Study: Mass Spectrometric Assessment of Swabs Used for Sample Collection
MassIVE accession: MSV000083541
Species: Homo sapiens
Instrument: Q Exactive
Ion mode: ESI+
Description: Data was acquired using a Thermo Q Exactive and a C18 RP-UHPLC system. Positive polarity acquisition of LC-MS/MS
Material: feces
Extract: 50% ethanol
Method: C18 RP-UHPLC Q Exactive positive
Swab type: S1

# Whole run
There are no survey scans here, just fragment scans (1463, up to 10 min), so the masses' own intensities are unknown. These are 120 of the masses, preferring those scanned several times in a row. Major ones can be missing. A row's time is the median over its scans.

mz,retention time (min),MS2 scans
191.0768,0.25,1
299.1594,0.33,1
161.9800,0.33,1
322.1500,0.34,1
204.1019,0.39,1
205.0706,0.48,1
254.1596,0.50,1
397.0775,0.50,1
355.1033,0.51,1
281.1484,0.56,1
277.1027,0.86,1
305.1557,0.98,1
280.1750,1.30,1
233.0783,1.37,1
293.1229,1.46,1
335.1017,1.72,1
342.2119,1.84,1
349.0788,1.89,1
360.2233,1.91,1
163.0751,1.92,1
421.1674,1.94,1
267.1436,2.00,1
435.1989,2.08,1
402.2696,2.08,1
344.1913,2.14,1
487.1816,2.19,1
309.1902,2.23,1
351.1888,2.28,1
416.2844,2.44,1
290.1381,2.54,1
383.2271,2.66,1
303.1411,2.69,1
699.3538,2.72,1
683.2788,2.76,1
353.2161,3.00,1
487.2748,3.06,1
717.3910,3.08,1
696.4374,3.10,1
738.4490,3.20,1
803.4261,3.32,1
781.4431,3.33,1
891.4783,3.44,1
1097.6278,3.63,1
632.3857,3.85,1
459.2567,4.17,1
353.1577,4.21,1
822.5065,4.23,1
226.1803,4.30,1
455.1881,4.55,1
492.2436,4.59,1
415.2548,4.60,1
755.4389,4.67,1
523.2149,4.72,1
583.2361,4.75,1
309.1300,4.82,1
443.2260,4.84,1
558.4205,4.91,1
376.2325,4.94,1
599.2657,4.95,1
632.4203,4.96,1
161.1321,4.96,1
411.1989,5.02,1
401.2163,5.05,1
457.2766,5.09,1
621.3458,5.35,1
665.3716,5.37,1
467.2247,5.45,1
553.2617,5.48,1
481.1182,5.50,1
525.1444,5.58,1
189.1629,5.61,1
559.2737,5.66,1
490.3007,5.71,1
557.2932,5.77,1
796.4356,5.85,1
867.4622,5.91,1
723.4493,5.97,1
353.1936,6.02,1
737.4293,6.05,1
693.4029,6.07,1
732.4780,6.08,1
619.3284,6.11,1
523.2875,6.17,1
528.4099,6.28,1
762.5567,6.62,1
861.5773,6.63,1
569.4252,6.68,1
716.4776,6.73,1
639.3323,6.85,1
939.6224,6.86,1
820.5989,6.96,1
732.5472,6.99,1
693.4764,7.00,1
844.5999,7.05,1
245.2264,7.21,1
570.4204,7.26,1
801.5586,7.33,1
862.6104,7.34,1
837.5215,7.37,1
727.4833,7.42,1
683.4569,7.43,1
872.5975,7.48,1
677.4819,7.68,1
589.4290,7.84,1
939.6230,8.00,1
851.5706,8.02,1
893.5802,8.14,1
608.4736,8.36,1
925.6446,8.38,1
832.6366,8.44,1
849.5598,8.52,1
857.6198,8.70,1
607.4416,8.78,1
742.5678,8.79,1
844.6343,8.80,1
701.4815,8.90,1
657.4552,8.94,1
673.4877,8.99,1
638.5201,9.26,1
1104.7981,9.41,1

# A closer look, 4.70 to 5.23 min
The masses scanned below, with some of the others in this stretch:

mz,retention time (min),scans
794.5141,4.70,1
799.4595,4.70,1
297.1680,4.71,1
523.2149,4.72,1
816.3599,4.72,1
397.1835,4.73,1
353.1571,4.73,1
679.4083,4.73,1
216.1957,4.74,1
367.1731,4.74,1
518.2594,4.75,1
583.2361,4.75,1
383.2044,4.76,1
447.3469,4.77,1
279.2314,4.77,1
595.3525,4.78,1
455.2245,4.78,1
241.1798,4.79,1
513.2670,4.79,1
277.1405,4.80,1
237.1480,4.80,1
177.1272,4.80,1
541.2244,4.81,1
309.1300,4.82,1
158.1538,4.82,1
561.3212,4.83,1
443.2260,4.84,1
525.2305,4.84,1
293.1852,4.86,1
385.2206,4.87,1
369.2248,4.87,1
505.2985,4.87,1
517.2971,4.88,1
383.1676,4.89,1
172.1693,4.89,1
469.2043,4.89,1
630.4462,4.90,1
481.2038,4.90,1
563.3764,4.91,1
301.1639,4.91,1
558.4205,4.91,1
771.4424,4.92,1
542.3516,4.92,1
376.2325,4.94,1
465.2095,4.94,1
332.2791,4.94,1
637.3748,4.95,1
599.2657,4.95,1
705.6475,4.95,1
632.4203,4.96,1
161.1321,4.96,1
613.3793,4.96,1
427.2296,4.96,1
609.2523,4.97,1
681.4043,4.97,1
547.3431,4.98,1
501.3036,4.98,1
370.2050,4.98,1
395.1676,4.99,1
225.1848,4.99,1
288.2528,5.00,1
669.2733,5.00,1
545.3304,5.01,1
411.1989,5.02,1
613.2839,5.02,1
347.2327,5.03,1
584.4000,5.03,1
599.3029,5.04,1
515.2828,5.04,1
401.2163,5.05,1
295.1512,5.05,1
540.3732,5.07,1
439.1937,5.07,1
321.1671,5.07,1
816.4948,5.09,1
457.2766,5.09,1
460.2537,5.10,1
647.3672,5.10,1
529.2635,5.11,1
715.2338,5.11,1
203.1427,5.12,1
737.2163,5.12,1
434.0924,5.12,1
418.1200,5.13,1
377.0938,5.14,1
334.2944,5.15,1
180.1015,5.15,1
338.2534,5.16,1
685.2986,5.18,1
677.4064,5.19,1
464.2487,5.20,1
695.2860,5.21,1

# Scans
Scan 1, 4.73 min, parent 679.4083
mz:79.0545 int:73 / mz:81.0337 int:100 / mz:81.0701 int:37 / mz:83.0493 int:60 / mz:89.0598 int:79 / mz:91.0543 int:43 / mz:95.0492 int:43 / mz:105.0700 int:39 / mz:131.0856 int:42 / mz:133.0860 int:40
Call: Small ions: 131.0856 C10H11+, 105.0700 C8H9+, 95.0492 C6H7O+, 91.0543 C7H7+, 89.0598 C4H9O2+, 83.0493 C5H7O+, 81.0701 C6H9+, 81.0337 C5H5O+, 79.0545 C6H7+. Commonly read as 91.0543 (benzyl or tropylium), 89.0598 (polyethylene glycol unit), though other structures fit. Formula: undetermined. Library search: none.

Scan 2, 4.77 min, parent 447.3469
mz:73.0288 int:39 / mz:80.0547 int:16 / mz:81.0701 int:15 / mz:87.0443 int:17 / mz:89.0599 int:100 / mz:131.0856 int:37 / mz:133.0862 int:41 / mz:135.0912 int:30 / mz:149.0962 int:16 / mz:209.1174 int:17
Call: Composition C28H47O4+; not identified further. This scan alone may not settle the call. (p = 0.91).
Annotated peaks:
- 73.0288 C3H5O2+
- 81.0701 C6H9+
- 87.0443 C4H7O2+
- 131.0856 C10H11+
- 149.0962 C10H13O+
- 209.1174 C12H17O3+

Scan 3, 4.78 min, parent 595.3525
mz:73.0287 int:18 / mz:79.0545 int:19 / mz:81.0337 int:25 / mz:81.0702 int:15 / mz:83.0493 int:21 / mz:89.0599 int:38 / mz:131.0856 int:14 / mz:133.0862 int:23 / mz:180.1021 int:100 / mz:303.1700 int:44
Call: Small ions: 131.0856 C10H11+, 89.0599 C4H9O2+, 83.0493 C5H7O+, 81.0702 C6H9+, 81.0337 C5H5O+, 79.0545 C6H7+, 73.0287 C3H5O2+. Commonly read as 89.0599 (polyethylene glycol unit), though other structures fit. Formula: undetermined. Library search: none.

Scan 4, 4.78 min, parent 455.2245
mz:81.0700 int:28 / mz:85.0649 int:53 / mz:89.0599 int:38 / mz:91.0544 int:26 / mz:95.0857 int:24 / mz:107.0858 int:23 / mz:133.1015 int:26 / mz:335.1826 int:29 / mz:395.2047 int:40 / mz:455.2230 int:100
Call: Ion C21H36NaO9+, likely [M+Na]+ of C21H36O9; structure open. (p = 0.75).
Annotated peaks:
- 81.0700 C6H9+
- 85.0649 C5H9O+
- 89.0599 C4H9O2+
- 91.0544 C7H7+
- 95.0857 C7H11+
- 107.0858 C8H11+
- 335.1826 C17H28NaO5+
- 395.2047 C19H32NaO7+ (loss of C2H4O2)
- 455.2230 precursor

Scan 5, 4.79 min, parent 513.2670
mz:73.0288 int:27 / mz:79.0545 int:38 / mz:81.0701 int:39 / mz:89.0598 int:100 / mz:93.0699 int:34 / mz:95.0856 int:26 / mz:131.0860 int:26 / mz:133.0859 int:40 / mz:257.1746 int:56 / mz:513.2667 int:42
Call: Best ion formula, uncertain: C25H38N4NaO6+. This spectrum alone may not be enough to confirm it. (p = 0.79).
Annotated peaks:
- 73.0288 C3H5O2+
- 79.0545 C6H7+
- 81.0701 C6H9+
- 93.0699 C7H9+
- 95.0856 C7H11+
- 131.0860 C10H11+
- 513.2667 precursor

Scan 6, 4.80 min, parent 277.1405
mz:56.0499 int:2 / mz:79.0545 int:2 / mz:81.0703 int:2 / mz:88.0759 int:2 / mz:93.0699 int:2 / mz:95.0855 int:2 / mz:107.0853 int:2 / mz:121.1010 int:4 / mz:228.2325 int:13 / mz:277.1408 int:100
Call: Ion C14H22NaO4+, likely [M+Na]+ of C14H22O4; structure open. This scan alone may not settle the call. (p = 0.84).
Annotated peaks:
- 79.0545 C6H7+
- 81.0703 C6H9+
- 93.0699 C7H9+
- 95.0855 C7H11+
- 107.0853 C8H11+
- 121.1010 C9H13+
- 277.1408 precursor

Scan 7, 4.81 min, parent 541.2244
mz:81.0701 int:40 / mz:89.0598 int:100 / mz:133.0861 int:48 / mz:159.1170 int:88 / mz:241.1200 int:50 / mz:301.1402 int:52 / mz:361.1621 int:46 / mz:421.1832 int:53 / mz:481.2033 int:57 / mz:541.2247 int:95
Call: Best ion formula, uncertain: C24H38NaO12+. (p = 0.52).
Annotated peaks:
- 81.0701 C6H9+
- 89.0598 C4H9O2+
- 159.1170 C12H15+
- 241.1200 C14H18NaO2+
- 301.1402 C16H22NaO4+
- 361.1621 C18H26NaO6+
- 421.1832 C20H30NaO8+
- 481.2033 C22H34NaO10+ (loss of C2H4O2)
- 541.2247 precursor

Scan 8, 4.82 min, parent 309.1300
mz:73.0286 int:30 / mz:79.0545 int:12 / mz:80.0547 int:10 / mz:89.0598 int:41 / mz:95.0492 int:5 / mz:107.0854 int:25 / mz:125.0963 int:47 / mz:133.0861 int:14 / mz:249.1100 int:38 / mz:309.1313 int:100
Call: Best ion formula, uncertain: C14H22NaO6+. (p = 0.53).
Annotated peaks:
- 73.0286 C3H5O2+
- 79.0545 C6H7+
- 89.0598 C4H9O2+
- 95.0492 C6H7O+
- 107.0854 C8H11+
- 125.0963 C8H13O+
- 249.1100 C12H18NaO4+ (loss of C2H4O2)
- 309.1313 precursor
Chance of each structure for C14H22O6 [M+Na]+:
- 0.23 CC(=O)OCC=CC(C)(COC(C)=O)C(C)OC(C)=O
- 0.77 other

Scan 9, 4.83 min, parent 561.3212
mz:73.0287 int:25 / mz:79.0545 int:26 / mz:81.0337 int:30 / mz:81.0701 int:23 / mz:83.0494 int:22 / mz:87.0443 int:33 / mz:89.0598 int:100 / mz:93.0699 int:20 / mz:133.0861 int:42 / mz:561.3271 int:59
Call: Small ions: 93.0699 C7H9+, 89.0598 C4H9O2+, 87.0443 C4H7O2+, 83.0494 C5H7O+, 81.0701 C6H9+, 81.0337 C5H5O+, 79.0545 C6H7+, 73.0287 C3H5O2+. Commonly read as 89.0598 (polyethylene glycol unit), though other structures fit. Formula: undetermined. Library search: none.

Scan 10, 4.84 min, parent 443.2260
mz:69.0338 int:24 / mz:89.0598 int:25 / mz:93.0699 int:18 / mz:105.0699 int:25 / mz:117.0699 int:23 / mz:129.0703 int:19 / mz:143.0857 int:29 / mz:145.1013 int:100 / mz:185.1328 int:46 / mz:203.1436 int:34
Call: Ion C22H35O9+, likely [M+H]+ of C22H34O9; structure open. (p = 0.85).
Annotated peaks:
- 69.0338 C4H5O+
- 89.0598 C4H9O2+
- 93.0699 C7H9+
- 105.0699 C8H9+
- 117.0699 C9H9+
- 129.0703 C10H9+
- 143.0857 C11H11+
- 145.1013 C11H13+
- 185.1328 C14H17+
- 203.1436 C14H19O+

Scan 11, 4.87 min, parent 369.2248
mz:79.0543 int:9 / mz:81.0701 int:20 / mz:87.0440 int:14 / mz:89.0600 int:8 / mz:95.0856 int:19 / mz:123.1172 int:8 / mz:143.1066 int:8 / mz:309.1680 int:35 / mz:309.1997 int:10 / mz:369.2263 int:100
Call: Best ion formula, uncertain: C18H34NaO6+. This spectrum alone may not be enough to confirm it. (p = 0.63).
Annotated peaks:
- 79.0543 C6H7+
- 81.0701 C6H9+
- 87.0440 C4H7O2+
- 89.0600 C4H9O2+
- 95.0856 C7H11+
- 123.1172 C9H15+
- 143.1066 C8H15O2+
- 309.1680 C15H26NaO5+ (loss of C3H8O)
- 369.2263 precursor
Chance of each structure for C18H34O6 [M+Na]+:
- 0.15 Phloionic acid, O=C(O)CCCCCCCC(O)C(O)CCCCCCCC(=O)O
- 0.85 other

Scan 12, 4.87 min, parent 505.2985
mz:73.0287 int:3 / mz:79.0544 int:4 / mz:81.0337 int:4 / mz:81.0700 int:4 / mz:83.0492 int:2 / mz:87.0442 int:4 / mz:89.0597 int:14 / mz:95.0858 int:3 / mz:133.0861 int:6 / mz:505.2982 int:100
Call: Ion C23H46NaO10+, likely [M+Na]+ of C23H46O10; structure open. This ion alone may not settle the call. (p = 0.89).
Annotated peaks:
- 73.0287 C3H5O2+
- 79.0544 C6H7+
- 81.0337 C5H5O+
- 81.0700 C6H9+
- 83.0492 C5H7O+
- 87.0442 C4H7O2+
- 89.0597 C4H9O2+
- 95.0858 C7H11+
- 505.2982 precursor

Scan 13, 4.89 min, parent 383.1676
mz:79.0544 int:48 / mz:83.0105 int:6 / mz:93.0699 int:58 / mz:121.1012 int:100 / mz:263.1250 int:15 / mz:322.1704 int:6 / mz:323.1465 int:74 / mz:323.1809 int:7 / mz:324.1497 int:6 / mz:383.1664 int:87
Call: Ion C17H28NaO8+, likely [M+Na]+ of C17H28O8; structure open. (p = 0.96).
Annotated peaks:
- 79.0544 C6H7+
- 83.0105 C2H4NaO2+
- 93.0699 C7H9+
- 121.1012 C9H13+
- 263.1250 C13H20NaO4+
- 323.1465 C15H24NaO6+ (loss of C2H4O2)
- 383.1664 precursor
Chance of each structure for C17H28O8 [M+Na]+:
- 0.06 4,6,8-triacetyloxynonan-2-yl acetate, CC(=O)OC(C)CC(CC(CC(C)OC(C)=O)OC(C)=O)OC(C)=O
- 0.04 [(2R,3R,4R,5S)-3,4,5-triacetyloxynonan-2-yl] acetate, CCCCC(OC(C)=O)C(OC(C)=O)C(OC(C)=O)C(C)OC(C)=O
- 0.90 other

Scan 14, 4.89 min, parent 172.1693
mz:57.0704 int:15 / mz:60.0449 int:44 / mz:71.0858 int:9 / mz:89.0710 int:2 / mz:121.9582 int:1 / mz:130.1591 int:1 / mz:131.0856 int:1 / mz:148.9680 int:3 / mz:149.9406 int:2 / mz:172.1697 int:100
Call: Ion C10H22NO+, likely [M+H]+ of C10H21NO; structure open. (p = 0.94).
Annotated peaks:
- 57.0704 C4H9+
- 60.0449 C2H6NO+
- 71.0858 C5H11+
- 172.1697 precursor
Chance of each structure for C10H21NO [M+H]+:
- 0.10 N-octan-3-ylacetamide, CCCCCC(CC)NC(C)=O
- 0.90 other

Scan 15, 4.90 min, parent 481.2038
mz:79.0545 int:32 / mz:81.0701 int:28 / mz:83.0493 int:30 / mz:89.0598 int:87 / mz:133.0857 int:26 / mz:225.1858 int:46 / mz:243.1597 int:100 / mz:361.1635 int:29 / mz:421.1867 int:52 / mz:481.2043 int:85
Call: Ion C22H34NaO10+, likely [M+Na]+ of C22H34O10; structure open. (p = 0.94).
Annotated peaks:
- 79.0545 C6H7+
- 81.0701 C6H9+
- 83.0493 C5H7O+
- 89.0598 C4H9O2+
- 225.1858 C14H25O2+
- 243.1597 C13H23O4+
- 361.1635 C18H26NaO6+
- 421.1867 C22H29O8+
- 481.2043 precursor

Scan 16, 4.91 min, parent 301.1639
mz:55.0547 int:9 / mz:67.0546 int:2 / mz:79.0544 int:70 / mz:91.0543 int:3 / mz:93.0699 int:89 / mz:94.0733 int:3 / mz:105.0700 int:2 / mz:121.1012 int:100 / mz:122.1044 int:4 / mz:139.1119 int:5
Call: Ion C15H25O6+, likely [M+H]+ of C15H24O6; structure open. (p = 0.90).
Annotated peaks:
- 55.0547 C4H7+
- 79.0544 C6H7+
- 93.0699 C7H9+
- 121.1012 C9H13+
- 139.1119 C9H15O+

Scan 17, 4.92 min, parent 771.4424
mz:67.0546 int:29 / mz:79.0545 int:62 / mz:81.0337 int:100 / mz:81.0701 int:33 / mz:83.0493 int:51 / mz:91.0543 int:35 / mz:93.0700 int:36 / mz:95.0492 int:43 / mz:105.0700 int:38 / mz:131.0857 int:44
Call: Small ions: 131.0857 C10H11+, 105.0700 C8H9+, 95.0492 C6H7O+, 93.0700 C7H9+, 91.0543 C7H7+, 83.0493 C5H7O+, 81.0701 C6H9+, 81.0337 C5H5O+, 79.0545 C6H7+, 67.0546 C5H7+. Commonly read as 91.0543 (benzyl or tropylium), though other structures fit. Formula: undetermined. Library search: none.

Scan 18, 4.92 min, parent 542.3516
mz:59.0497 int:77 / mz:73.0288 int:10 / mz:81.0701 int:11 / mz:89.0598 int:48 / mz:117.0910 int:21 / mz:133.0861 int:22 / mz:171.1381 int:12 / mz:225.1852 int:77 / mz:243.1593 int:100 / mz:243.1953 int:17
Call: Small ions: 171.1381 C10H19O2+, 117.0910 C6H13O2+, 89.0598 C4H9O2+, 81.0701 C6H9+, 73.0288 C3H5O2+, 59.0497 C3H7O+. Commonly read as 89.0598 (polyethylene glycol unit), though other structures fit. Tentative formulas, best first: C29H52NO6S+, score 0.40. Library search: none.

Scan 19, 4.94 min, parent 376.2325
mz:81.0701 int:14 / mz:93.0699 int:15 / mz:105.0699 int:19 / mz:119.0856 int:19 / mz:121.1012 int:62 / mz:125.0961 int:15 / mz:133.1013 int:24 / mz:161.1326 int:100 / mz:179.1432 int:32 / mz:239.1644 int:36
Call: Ion C18H34NO7+, likely [M+NH4]+ of C18H30O7; structure open. (p = 1.00).
Annotated peaks:
- 81.0701 C6H9+
- 93.0699 C7H9+
- 105.0699 C8H9+
- 119.0856 C9H11+
- 121.1012 C9H13+
- 125.0961 C8H13O+
- 161.1326 C12H17+
- 179.1432 C12H19O+
- 239.1644 C14H23O3+

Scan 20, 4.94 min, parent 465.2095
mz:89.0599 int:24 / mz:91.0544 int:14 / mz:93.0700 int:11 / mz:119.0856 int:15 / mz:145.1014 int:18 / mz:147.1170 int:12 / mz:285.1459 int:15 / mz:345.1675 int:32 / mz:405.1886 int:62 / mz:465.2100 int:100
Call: Ion C22H34NaO9+, likely [M+Na]+ of C22H34O9; structure open. (p = 0.96).
Annotated peaks:
- 89.0599 C4H9O2+
- 91.0544 C7H7+
- 93.0700 C7H9+
- 119.0856 C9H11+
- 145.1014 C11H13+
- 147.1170 C11H15+
- 285.1459 C16H22NaO3+
- 345.1675 C18H26NaO5+
- 405.1886 C20H30NaO7+ (loss of C2H4O2)
- 465.2100 precursor

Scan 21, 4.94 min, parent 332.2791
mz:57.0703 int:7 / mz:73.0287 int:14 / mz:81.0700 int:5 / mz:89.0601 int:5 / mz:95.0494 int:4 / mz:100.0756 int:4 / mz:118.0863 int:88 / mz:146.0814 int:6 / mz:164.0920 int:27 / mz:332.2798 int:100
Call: Composition C18H38NO4+; not identified further. (p = 0.99).
Annotated peaks:
- 57.0703 C4H9+
- 73.0287 C3H5O2+
- 81.0700 C6H9+
- 95.0494 C6H7O+
- 100.0756 C5H10NO+
- 118.0863 C5H12NO2+
- 146.0814 C6H12NO3+
- 164.0920 C6H14NO4+
- 332.2798 precursor

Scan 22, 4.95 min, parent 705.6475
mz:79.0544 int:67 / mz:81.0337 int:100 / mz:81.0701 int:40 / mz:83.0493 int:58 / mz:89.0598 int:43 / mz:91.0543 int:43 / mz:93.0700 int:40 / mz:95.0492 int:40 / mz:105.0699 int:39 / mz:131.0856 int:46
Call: Small ions: 131.0856 C10H11+, 105.0699 C8H9+, 95.0492 C6H7O+, 93.0700 C7H9+, 91.0543 C7H7+, 89.0598 C4H9O2+, 83.0493 C5H7O+, 81.0701 C6H9+, 81.0337 C5H5O+, 79.0544 C6H7+. Commonly read as 91.0543 (benzyl or tropylium), 89.0598 (polyethylene glycol unit), though other structures fit. Formula: undetermined. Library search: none.

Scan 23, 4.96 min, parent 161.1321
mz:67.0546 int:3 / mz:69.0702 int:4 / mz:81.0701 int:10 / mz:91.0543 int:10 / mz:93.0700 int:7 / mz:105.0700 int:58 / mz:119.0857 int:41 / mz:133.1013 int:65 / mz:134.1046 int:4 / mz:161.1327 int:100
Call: Composition C12H17+; not identified further. Possibly formed in the source. (p = 0.99).
Annotated peaks:
- 67.0546 C5H7+ (loss of C7H10)
- 69.0702 C5H9+ (loss of C7H8)
- 81.0701 C6H9+ (loss of C6H8)
- 91.0543 C7H7+ (loss of C5H10)
- 93.0700 C7H9+ (loss of C5H8)
- 105.0700 C8H9+ (loss of C4H8)
- 119.0857 C9H11+ (loss of C3H6)
- 161.1327 precursor

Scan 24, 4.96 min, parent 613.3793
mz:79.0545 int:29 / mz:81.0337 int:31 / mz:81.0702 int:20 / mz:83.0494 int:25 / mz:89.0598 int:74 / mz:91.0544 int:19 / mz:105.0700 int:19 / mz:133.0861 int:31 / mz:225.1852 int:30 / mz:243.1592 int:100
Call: Tentative formulas, best first: C29H57O13+, score 0.65. Top candidate: [M+H]+ of C29H56O13. Under C29H57O13+: peaks explained: 243.1592 C13H23O4+, 225.1852 C14H25O2+, 105.0700 C8H9+, 91.0544 C7H7+, 89.0598 C4H9O2+, 83.0494 C5H7O+, 81.0702 C6H9+, 81.0337 C5H5O+, 79.0545 C6H7+. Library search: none.

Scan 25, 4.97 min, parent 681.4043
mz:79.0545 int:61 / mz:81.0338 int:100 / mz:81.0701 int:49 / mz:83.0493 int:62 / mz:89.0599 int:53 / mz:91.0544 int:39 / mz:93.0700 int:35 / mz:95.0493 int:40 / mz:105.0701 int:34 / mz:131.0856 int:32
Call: Tentative formulas, best first: C33H61O14+, score 0.71. Top candidate: [M+H]+ of C33H60O14. Under C33H61O14+: assigned product ions: 131.0856 C10H11+, 105.0701 C8H9+, 95.0493 C6H7O+, 93.0700 C7H9+, 91.0544 C7H7+, 89.0599 C4H9O2+, 83.0493 C5H7O+, 81.0701 C6H9+, 81.0338 C5H5O+, 79.0545 C6H7+. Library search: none.

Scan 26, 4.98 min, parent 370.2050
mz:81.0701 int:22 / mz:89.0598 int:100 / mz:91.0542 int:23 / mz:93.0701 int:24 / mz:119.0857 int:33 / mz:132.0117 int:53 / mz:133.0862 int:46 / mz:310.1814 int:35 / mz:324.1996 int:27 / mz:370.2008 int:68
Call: Neutral losses: CH2O2 to 324.1996. Small ions: 119.0857 C9H11+, 93.0701 C7H9+, 91.0542 C7H7+, 89.0598 C4H9O2+, 81.0701 C6H9+. Commonly read as 91.0542 (benzyl or tropylium), 89.0598 (polyethylene glycol unit), though other structures fit. Tentative formulas, best first: C19H32NO4S+, score 0.49. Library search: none.

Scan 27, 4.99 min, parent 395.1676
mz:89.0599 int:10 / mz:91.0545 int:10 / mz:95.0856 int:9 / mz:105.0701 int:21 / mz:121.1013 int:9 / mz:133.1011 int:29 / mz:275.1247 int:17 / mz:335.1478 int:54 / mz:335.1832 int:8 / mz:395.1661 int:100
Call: Ion C18H28NaO8+, likely [M+Na]+ of C18H28O8; structure open. (p = 0.93). Likely class: Carboxylic acids and derivatives.
Annotated peaks:
- 89.0599 C4H9O2+
- 91.0545 C7H7+
- 95.0856 C7H11+
- 105.0701 C8H9+
- 121.1013 C9H13+
- 275.1247 C14H20NaO4+
- 335.1478 C16H24NaO6+ (loss of C2H4O2)
- 395.1661 precursor
Chance of each structure for C18H28O8 [M+Na]+:
- 0.18 [2,4,5-tris(acetyloxymethyl)cyclohexyl]methyl acetate, CC(=O)OCC1CC(COC(C)=O)C(COC(C)=O)CC1COC(C)=O
- 0.03 CC(=O)OC(C)CC(CC(CC1CCCC(=O)O1)OC(C)=O)OC(C)=O (in silico)
- 0.79 other

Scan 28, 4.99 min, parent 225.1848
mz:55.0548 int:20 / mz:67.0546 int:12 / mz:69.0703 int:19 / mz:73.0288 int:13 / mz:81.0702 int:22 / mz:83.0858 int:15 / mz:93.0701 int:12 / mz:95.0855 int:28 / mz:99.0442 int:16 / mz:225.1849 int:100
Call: Composition C14H25O2+; not identified further. (p = 1.00).
Annotated peaks:
- 55.0548 C4H7+
- 67.0546 C5H7+
- 69.0703 C5H9+
- 73.0288 C3H5O2+
- 81.0702 C6H9+
- 83.0858 C6H11+
- 93.0701 C7H9+
- 95.0855 C7H11+
- 99.0442 C5H7O2+
- 225.1849 precursor

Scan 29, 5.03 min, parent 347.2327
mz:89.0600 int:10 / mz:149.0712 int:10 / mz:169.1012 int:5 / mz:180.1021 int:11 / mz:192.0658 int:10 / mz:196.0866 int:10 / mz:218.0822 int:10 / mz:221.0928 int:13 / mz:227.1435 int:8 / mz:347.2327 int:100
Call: Ion C20H31N2O3+, likely [M+H]+ of C20H30N2O3; structure open. (p = 0.71).
Annotated peaks:
- 149.0712 C8H9N2O+
- 169.1012 C13H13+
- 180.1021 C10H14NO2+
- 192.0658 C10H10NO3+
- 218.0822 C12H12NO3+
- 221.0928 C11H13N2O3+
- 227.1435 C16H19O+
- 347.2327 precursor

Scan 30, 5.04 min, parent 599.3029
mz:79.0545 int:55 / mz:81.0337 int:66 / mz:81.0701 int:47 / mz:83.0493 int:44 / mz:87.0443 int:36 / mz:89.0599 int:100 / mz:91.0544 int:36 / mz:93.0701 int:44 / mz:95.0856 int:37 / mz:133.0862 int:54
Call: Small ions: 95.0856 C7H11+, 93.0701 C7H9+, 91.0544 C7H7+, 89.0599 C4H9O2+, 87.0443 C4H7O2+, 83.0493 C5H7O+, 81.0701 C6H9+, 81.0337 C5H5O+, 79.0545 C6H7+. Commonly read as 91.0544 (benzyl or tropylium), 89.0599 (polyethylene glycol unit), though other structures fit. Tentative formulas, best first: C28H48NaO12+, score 0.34. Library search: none.

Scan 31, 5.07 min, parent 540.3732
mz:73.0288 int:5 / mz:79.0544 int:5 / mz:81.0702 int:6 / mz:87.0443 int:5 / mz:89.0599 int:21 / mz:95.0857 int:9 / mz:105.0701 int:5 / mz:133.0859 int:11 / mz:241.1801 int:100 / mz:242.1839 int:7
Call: Ion C26H54NO10+, likely [M+NH4]+ of C26H50O10; structure open. (p = 0.95).
Annotated peaks:
- 73.0288 C3H5O2+
- 79.0544 C6H7+
- 81.0702 C6H9+
- 87.0443 C4H7O2+
- 89.0599 C4H9O2+
- 95.0857 C7H11+
- 105.0701 C8H9+
- 241.1801 C14H25O3+

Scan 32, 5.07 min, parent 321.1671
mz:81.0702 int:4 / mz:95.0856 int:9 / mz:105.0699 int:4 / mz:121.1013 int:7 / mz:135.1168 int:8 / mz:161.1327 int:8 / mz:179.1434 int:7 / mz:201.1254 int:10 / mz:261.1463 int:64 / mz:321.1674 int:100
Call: Ion C16H26NaO5+, likely [M+Na]+ of C16H26O5; structure open. (p = 0.93).
Annotated peaks:
- 81.0702 C6H9+
- 95.0856 C7H11+
- 105.0699 C8H9+
- 121.1013 C9H13+
- 135.1168 C10H15+
- 161.1327 C12H17+
- 179.1434 C12H19O+
- 201.1254 C12H18NaO+
- 261.1463 C14H22NaO3+ (loss of C2H4O2)
- 321.1674 precursor

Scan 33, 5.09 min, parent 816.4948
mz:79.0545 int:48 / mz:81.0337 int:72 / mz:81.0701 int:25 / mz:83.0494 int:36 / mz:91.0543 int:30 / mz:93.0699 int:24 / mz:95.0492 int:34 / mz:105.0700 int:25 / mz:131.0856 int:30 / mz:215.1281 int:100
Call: Small ions: 131.0856 C10H11+, 105.0700 C8H9+, 95.0492 C6H7O+, 93.0699 C7H9+, 91.0543 C7H7+, 83.0494 C5H7O+, 81.0701 C6H9+, 81.0337 C5H5O+, 79.0545 C6H7+. Commonly read as 91.0543 (benzyl or tropylium), though other structures fit. Formula: undetermined. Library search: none.

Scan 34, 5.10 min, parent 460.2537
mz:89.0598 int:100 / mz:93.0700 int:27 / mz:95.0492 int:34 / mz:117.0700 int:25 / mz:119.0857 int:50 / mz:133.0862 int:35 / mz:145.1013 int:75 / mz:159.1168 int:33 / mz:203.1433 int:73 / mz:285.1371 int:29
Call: Ion C22H38NO9+, likely [M+NH4]+ of C22H34O9; structure open. (p = 0.90).
Annotated peaks:
- 89.0598 C4H9O2+
- 93.0700 C7H9+
- 95.0492 C6H7O+
- 117.0700 C9H9+
- 119.0857 C9H11+
- 145.1013 C11H13+
- 159.1168 C12H15+
- 203.1433 C14H19O+

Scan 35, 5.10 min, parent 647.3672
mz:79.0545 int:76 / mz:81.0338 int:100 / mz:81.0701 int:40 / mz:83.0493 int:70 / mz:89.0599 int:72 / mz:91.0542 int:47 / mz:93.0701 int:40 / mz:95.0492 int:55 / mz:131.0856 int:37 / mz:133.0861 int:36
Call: Small ions: 131.0856 C10H11+, 95.0492 C6H7O+, 93.0701 C7H9+, 91.0542 C7H7+, 89.0599 C4H9O2+, 83.0493 C5H7O+, 81.0701 C6H9+, 81.0338 C5H5O+, 79.0545 C6H7+. Commonly read as 91.0542 (benzyl or tropylium), 89.0599 (polyethylene glycol unit), though other structures fit. Formula: undetermined. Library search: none.

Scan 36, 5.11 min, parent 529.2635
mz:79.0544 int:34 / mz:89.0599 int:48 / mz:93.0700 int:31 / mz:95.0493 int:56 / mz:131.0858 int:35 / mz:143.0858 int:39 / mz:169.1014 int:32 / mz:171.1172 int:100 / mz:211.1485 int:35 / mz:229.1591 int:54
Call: Ion C26H41O11+, likely [M+H]+ of C26H40O11; structure open. (p = 0.79).
Annotated peaks:
- 79.0544 C6H7+
- 89.0599 C4H9O2+
- 93.0700 C7H9+
- 95.0493 C6H7O+
- 131.0858 C10H11+
- 143.0858 C11H11+
- 169.1014 C13H13+
- 171.1172 C13H15+
- 211.1485 C16H19+
- 229.1591 C16H21O+

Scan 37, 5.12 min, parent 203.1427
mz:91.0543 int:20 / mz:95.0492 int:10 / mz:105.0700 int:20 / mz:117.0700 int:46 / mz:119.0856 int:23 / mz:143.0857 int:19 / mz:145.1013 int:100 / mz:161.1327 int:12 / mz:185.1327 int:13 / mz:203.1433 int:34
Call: Composition C14H19O+; not identified further. (p = 1.00).
Annotated peaks:
- 91.0543 C7H7+
- 95.0492 C6H7O+
- 105.0700 C8H9+ (loss of C6H10O)
- 117.0700 C9H9+ (loss of C5H10O)
- 119.0856 C9H11+ (loss of C5H8O)
- 143.0857 C11H11+ (loss of C3H8O)
- 145.1013 C11H13+ (loss of C3H6O)
- 161.1327 C12H17+ (loss of C2H2O)
- 185.1327 C14H17+ (loss of H2O)
- 203.1433 precursor

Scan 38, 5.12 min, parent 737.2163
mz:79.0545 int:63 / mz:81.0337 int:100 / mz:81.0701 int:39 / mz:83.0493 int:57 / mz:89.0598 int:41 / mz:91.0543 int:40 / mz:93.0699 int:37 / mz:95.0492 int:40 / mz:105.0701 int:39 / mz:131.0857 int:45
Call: Best formula C27H44O21S as [M+H]+; not identified further.
Annotated peaks:
- 79.0545 C6H7+
- 81.0337 C5H5O+
- 81.0701 C6H9+
- 83.0493 C5H7O+
- 89.0598 C4H9O2+
- 91.0543 C7H7+
- 93.0699 C7H9+
- 95.0492 C6H7O+
- 105.0701 C8H9+
- 131.0857 C10H11+

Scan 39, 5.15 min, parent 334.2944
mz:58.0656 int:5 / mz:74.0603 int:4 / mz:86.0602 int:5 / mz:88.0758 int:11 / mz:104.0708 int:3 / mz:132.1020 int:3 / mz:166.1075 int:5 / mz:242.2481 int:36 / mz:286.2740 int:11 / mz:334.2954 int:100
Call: Composition C18H40NO4+; not identified further. (p = 0.99). Likely class: Organonitrogen compounds.
Annotated peaks:
- 58.0656 C3H8N+
- 74.0603 C3H8NO+
- 86.0602 C4H8NO+
- 88.0758 C4H10NO+
- 104.0708 C4H10NO2+
- 132.1020 C6H14NO2+
- 166.1075 C6H16NO4+
- 242.2481 C15H32NO+ (loss of C3H8O3)
- 286.2740 C17H36NO2+ (loss of CH4O2)
- 334.2954 precursor

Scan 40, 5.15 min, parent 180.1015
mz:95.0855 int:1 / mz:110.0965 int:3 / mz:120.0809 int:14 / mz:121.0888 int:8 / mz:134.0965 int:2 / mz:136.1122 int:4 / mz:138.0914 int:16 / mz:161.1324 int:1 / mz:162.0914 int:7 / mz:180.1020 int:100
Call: Composition C10H14NO2+; not identified further. (p = 0.99).
Annotated peaks:
- 95.0855 C7H11+ (loss of C3H3NO2)
- 110.0965 C7H12N+ (loss of C3H2O2)
- 120.0809 C8H10N+ (loss of C2H4O2)
- 121.0888 C8H11N+•
- 134.0965 C9H12N+ (loss of CH2O2)
- 136.1122 C9H14N+ (loss of CO2)
- 138.0914 C8H12NO+ (loss of C2H2O)
- 162.0914 C10H12NO+ (loss of H2O)
- 180.1020 precursor

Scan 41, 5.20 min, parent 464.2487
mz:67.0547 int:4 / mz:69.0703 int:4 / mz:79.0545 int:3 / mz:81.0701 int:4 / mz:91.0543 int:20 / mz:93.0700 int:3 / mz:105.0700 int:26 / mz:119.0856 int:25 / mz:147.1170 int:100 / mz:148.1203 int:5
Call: Ion C21H38NO10+, likely [M+NH4]+ of C21H34O10; structure open. (p = 0.95).
Annotated peaks:
- 67.0547 C5H7+
- 69.0703 C5H9+
- 81.0701 C6H9+
- 91.0543 C7H7+
- 105.0700 C8H9+
- 119.0856 C9H11+
- 147.1170 C11H15+

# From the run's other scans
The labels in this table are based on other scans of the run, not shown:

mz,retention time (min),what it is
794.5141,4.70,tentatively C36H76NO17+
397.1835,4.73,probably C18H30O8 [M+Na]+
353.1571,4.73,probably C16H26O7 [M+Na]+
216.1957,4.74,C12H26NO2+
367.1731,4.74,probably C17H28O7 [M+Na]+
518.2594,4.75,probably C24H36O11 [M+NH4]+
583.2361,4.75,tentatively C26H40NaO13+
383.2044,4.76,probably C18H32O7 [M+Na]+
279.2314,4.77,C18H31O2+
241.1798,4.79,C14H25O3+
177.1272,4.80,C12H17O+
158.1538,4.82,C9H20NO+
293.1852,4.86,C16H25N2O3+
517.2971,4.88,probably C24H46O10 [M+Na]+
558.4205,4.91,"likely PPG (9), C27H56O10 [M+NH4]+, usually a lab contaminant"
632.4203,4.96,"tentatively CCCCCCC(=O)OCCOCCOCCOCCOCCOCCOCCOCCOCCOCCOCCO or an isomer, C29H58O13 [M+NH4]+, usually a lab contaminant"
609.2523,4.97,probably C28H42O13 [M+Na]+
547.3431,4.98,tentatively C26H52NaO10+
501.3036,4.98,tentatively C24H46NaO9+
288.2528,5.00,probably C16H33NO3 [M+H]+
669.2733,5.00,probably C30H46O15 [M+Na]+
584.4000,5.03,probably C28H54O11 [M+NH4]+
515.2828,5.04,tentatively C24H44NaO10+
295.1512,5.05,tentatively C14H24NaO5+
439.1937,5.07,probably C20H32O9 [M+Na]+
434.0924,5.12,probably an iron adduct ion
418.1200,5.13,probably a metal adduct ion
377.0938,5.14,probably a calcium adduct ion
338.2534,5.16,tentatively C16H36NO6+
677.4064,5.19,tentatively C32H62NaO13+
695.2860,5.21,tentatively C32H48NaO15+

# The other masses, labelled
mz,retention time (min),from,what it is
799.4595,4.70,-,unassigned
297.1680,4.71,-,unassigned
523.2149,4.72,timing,probably [M+Na]+ of the molecule that gives 518.2594 (C24H36O11)
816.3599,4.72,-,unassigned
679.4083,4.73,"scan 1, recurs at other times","unassigned (perhaps background, or a peak's tail)"
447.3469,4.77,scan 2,probably C28H47O4+
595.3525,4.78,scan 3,unassigned
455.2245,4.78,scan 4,probably C21H36O9 [M+Na]+
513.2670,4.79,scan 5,tentatively C25H38N4NaO6+
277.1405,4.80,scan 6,probably C14H22O4 [M+Na]+
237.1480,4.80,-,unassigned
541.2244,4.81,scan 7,tentatively C24H38NaO12+
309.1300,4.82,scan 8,tentatively C14H22NaO6+
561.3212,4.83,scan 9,unassigned
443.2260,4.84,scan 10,probably C22H34O9 [M+H]+
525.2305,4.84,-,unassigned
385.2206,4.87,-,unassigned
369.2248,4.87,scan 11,tentatively C18H34NaO6+
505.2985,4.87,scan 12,probably C23H46O10 [M+Na]+
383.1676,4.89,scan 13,probably C17H28O8 [M+Na]+
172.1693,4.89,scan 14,probably C10H21NO [M+H]+
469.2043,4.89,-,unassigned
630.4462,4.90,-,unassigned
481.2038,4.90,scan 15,probably C22H34O10 [M+Na]+
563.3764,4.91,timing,"probably [M+Na]+ of the molecule that gives 558.4205 (likely PPG (9)), usually a lab contaminant"
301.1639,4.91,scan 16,probably C15H24O6 [M+H]+
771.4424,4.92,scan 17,unassigned
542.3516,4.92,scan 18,unassigned
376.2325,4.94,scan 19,probably C18H30O7 [M+NH4]+
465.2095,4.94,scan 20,probably C22H34O9 [M+Na]+
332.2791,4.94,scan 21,C18H38NO4+
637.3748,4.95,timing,"probably [M+Na]+ of the molecule that gives 632.4203 (C29H58O13), usually a lab contaminant"
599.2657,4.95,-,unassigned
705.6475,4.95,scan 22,unassigned
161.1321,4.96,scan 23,C12H17+
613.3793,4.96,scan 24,unassigned
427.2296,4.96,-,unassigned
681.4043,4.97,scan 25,unassigned
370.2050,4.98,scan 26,unassigned
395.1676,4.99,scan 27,probably C18H28O8 [M+Na]+
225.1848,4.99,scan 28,C14H25O2+
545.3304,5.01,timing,probably [M+Na]+ of the molecule that gives 540.3732 (C26H50O10)
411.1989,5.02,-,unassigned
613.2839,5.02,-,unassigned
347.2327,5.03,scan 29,probably C20H30N2O3 [M+H]+
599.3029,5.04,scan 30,unassigned
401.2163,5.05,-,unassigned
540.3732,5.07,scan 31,probably C26H50O10 [M+NH4]+
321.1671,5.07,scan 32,probably C16H26O5 [M+Na]+
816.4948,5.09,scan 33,unassigned
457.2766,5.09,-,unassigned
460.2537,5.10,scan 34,probably C22H34O9 [M+NH4]+
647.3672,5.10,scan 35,unassigned
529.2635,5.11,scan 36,probably C26H40O11 [M+H]+
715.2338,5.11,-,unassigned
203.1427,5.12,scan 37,C14H19O+
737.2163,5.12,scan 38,probably C27H44O21S [M+H]+
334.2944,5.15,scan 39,C18H40NO4+
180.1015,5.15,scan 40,C10H14NO2+
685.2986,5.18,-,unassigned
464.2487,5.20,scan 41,probably C21H34O10 [M+NH4]+

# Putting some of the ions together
- At 4.75 min, 2 masses probably come from one molecule, C24H36O11: 518.2594 [M+NH4]+ and 523.2149 [M+Na]+.
- At 4.91 min, 2 masses probably come from one molecule, likely PPG (9) (C27H56O10), usually a lab contaminant: 558.4205 [M+NH4]+ and 563.3764 [M+Na]+.
- At 4.96 min, 2 masses probably come from one molecule, tentatively CCCCCCC(=O)OCCOCCOCCOCCOCCOCCOCCOCCOCCOCCOCCO or an isomer (C29H58O13), usually a lab contaminant: 632.4203 [M+NH4]+ and 637.3748 [M+Na]+.
- At 5.07 min, 2 masses probably come from one molecule, C26H50O10: 540.3732 [M+NH4]+ and 545.3304 [M+Na]+.